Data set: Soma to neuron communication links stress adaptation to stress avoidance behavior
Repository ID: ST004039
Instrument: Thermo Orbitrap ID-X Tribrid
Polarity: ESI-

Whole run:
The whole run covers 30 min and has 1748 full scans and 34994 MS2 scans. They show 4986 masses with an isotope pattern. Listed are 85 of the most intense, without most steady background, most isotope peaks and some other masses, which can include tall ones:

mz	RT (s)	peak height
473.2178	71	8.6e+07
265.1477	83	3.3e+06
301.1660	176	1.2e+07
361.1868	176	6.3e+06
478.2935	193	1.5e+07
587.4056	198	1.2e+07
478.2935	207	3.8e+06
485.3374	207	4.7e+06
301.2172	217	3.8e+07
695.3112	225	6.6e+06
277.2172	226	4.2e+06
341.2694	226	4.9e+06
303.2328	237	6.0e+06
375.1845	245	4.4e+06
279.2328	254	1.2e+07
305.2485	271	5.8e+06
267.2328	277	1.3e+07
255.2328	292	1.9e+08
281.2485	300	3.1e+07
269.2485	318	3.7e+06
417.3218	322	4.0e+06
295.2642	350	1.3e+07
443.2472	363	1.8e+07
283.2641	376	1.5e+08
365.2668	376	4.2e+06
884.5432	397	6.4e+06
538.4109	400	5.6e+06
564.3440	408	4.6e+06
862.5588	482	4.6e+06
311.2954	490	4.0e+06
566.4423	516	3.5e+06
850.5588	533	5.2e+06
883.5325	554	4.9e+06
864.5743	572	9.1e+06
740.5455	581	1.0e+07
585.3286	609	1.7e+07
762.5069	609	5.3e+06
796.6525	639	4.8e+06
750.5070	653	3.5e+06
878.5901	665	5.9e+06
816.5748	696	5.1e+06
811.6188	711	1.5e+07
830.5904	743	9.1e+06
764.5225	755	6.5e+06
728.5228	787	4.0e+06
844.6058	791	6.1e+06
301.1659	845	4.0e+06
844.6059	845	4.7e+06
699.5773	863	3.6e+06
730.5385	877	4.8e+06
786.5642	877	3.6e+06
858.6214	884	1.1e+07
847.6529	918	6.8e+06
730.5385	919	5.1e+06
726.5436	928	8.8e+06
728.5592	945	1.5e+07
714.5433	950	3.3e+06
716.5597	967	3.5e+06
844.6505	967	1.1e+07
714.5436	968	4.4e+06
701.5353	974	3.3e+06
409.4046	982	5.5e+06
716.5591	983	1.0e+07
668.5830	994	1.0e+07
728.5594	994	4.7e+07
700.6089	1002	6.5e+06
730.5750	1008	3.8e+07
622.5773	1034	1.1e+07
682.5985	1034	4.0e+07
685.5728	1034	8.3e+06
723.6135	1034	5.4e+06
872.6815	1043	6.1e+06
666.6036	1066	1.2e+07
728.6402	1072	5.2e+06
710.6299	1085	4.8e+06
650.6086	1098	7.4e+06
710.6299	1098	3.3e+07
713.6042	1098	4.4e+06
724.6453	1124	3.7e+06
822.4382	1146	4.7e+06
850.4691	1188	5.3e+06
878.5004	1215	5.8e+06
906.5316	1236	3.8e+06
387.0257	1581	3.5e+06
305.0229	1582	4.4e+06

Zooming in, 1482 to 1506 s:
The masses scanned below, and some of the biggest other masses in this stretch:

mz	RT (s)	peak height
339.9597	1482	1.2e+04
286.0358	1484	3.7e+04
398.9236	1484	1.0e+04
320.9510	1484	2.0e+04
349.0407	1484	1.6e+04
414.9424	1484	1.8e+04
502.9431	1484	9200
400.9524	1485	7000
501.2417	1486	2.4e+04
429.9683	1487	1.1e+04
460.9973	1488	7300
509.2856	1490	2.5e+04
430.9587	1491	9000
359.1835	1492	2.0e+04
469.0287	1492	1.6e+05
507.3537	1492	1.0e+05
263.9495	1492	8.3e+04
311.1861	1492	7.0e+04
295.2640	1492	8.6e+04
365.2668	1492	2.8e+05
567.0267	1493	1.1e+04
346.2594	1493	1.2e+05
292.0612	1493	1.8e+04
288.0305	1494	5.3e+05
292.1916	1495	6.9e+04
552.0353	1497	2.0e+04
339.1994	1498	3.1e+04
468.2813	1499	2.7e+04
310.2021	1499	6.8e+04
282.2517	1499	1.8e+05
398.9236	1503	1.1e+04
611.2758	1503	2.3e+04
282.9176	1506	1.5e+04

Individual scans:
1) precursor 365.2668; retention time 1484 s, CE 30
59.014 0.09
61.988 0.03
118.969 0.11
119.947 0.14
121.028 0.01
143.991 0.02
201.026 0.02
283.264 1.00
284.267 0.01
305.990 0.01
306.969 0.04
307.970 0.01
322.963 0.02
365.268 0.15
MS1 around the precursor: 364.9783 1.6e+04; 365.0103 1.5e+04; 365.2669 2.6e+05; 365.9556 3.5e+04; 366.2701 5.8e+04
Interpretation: Best ion formula, uncertain: C20H38NaO4-. This ion alone may not settle the call. Confidence 0.70.
Annotated peaks:
- 59.014 C2H3O2-
- 283.264 C18H35O2- (loss of C2H3NaO2)
- 365.268 C20H38NaO4- (precursor)

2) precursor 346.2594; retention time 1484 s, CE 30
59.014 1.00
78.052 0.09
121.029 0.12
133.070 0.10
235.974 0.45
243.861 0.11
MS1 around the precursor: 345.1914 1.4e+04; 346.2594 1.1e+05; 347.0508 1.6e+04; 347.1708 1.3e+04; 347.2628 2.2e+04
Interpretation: The ion is C18H36NO5-. Confidence 0.98.
Annotated peaks:
- 59.014 C2H3O2-
- 121.029 C7H5O2-
Structure candidates for C16H33NO3 [M+CH3COO]-, most likely first:
- Lauryl diethanolamide, CCCCCCCCCCCC(=O)N(CCO)CCO, p=0.28
- N-[2-(2-hydroxyethoxy)ethyl]dodecanamide, CCCCCCCCCCCC(=O)NCCOCCO, p=0.04
- none of these, p=0.68

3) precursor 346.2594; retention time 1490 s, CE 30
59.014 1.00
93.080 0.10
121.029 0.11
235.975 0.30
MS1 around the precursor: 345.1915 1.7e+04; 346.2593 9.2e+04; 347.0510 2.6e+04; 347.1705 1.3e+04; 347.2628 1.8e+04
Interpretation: The ion is C18H36NO5-. Confidence 0.98.
Annotated peaks:
- 59.014 C2H3O2-
- 121.029 C7H5O2-
Structure candidates for C16H33NO3 [M+CH3COO]-, most likely first:
- Lauryl diethanolamide, CCCCCCCCCCCC(=O)N(CCO)CCO, p=0.28
- N-[2-(2-hydroxyethoxy)ethyl]dodecanamide, CCCCCCCCCCCC(=O)NCCOCCO, p=0.04
- none of these, p=0.68

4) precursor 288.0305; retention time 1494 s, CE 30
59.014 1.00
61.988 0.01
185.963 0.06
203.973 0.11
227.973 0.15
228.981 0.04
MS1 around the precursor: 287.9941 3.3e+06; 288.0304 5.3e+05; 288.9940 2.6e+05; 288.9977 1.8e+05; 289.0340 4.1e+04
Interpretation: Ranked ion formulas (unconfirmed): C11H12Cl2N3O2-, score 0.09. The spectrum may be mixed.

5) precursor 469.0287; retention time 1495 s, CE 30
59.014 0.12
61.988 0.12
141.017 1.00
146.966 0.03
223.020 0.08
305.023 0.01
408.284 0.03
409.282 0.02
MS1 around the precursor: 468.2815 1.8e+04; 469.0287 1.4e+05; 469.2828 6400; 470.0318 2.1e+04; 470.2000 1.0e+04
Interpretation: Probably not a sample metabolite as such: salt cluster ion, C12H18O12Na5-. Confidence 0.92.

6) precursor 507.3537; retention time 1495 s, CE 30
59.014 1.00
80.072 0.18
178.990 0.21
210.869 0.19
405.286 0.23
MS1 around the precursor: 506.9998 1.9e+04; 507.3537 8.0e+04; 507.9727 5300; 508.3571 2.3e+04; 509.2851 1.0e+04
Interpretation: Ranked ion formulas (unconfirmed): C26H51O9-, score 0.69. Assuming C26H51O9-: fragment formulas: 405.286 C21H41O7-, 59.014 C2H3O2-.

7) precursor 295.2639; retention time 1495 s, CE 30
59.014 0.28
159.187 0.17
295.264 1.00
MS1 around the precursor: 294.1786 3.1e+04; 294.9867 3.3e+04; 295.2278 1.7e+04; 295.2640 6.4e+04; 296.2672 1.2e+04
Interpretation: Best ion formula, uncertain: C19H35O2-. A better scan would help confirm this. Confidence 0.88. The spectrum may be mixed.
Annotated peaks:
- 59.014 C2H3O2-
- 295.264 C19H35O2- (precursor)

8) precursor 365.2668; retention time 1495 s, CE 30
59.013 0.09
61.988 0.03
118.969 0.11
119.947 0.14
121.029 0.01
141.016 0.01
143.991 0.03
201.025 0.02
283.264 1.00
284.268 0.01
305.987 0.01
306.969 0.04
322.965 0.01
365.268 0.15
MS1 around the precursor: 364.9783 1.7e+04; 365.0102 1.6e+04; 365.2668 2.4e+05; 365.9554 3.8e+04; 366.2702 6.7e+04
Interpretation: Best ion formula, uncertain: C20H38NaO4-. This ion alone may not settle the call. Confidence 0.77.
Annotated peaks:
- 59.013 C2H3O2-
- 283.264 C18H35O2- (loss of C2H3NaO2)
- 365.268 C20H38NaO4- (precursor)

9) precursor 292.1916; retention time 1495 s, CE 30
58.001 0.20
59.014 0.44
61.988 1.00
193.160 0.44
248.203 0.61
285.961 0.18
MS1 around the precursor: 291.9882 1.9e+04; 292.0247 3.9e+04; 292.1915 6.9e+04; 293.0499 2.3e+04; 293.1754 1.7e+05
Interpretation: Best ion formula, uncertain: C17H26NO3-. This ion alone may not settle the call. Confidence 0.71. The spectrum may be mixed.
Annotated peaks:
- 59.014 C2H3O2-
- 193.160 C13H21O- (loss of C4H5NO2)
- 248.203 C16H26NO- (loss of CO2)

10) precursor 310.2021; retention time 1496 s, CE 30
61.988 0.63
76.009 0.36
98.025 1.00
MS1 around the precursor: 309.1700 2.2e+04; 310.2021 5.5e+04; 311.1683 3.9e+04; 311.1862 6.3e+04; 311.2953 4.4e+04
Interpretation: Best ion formula, uncertain: C17H28NO4-. A better scan would help confirm this. Confidence 0.71.
Annotated peaks:
- 98.025 C4H4NO2-

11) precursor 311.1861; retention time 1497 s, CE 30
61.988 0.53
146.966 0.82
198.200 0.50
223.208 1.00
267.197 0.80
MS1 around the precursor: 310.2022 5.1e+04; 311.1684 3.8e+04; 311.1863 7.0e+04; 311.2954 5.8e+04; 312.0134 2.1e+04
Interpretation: Best ion formula, uncertain: C17H27O5-. The spectrum may be mixed.

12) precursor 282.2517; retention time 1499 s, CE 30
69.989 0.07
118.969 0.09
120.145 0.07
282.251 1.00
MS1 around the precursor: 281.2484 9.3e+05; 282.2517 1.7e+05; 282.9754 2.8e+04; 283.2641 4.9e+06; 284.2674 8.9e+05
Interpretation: Best ion formula, uncertain: C18H33O2-. The selected precursor is its M+1 isotope peak.

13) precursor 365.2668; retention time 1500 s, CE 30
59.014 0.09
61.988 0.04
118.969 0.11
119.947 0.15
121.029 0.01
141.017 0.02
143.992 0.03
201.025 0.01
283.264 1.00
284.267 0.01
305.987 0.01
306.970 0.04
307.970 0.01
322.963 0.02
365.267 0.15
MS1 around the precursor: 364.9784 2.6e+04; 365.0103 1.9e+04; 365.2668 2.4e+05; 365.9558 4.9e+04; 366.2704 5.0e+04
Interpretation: Best ion formula, uncertain: C20H38NaO4-. This ion alone may not settle the call. Confidence 0.81.
Annotated peaks:
- 59.014 C2H3O2-
- 283.264 C18H35O2- (loss of C2H3NaO2)
- 365.267 C20H38NaO4- (precursor)

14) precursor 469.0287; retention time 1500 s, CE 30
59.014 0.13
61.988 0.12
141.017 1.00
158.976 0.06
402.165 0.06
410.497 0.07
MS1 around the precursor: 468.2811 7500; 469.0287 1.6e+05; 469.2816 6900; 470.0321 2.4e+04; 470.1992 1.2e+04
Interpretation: Probably not a sample metabolite as such: salt cluster ion, C12H18O12Na5-. A better scan would help confirm this. Confidence 0.90.

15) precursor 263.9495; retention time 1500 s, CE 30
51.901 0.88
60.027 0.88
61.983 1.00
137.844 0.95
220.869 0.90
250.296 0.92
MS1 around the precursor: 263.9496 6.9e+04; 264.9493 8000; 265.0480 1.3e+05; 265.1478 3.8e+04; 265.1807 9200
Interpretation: Reads as inorganic or metal-containing ion. Confidence 0.65.

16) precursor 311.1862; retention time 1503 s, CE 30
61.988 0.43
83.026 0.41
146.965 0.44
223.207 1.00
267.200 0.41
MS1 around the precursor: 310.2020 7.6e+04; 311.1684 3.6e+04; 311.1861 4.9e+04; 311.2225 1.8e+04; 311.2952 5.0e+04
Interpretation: The ion is C17H27O5-. A better scan would help confirm this. The spectrum may be mixed.

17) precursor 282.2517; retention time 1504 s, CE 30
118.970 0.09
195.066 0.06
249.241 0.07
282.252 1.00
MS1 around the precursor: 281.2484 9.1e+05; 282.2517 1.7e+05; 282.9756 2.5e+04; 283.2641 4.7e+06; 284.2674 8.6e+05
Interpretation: Best ion formula, uncertain: C18H33O2-. The selected precursor is its M+1 isotope peak.

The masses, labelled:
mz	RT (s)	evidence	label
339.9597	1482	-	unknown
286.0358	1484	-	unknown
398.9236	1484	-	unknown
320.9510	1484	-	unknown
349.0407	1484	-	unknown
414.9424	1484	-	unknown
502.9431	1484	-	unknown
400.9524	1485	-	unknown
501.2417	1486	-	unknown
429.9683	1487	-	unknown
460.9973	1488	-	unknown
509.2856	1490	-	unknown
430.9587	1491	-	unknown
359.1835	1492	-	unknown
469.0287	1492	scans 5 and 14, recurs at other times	probably a salt cluster ion (perhaps background, or a peak's tail)
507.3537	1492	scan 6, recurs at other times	unknown (perhaps background, or a peak's tail)
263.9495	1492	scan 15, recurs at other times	probably an inorganic or metal-containing ion (perhaps background, or a peak's tail)
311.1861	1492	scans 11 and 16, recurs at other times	tentatively C17H27O5- (the spectrum may be mixed) (perhaps background, or a peak's tail)
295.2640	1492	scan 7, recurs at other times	tentatively C19H35O2- (the spectrum may be mixed) (perhaps background, or a peak's tail)
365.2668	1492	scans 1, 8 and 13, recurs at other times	tentatively C20H38NaO4- (perhaps background, or a peak's tail)
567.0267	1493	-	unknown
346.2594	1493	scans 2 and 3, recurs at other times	C18H36NO5- (perhaps background, or a peak's tail)
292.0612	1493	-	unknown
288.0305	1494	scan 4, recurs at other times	unknown (perhaps background, or a peak's tail)
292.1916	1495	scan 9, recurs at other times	tentatively C17H26NO3- (the spectrum may be mixed) (perhaps background, or a peak's tail)
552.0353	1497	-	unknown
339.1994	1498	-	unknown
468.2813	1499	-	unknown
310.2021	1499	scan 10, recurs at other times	tentatively C17H28NO4- (perhaps background, or a peak's tail)
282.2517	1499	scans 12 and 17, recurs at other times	perhaps an isotope peak of C18H33O2- (perhaps background, or a peak's tail)
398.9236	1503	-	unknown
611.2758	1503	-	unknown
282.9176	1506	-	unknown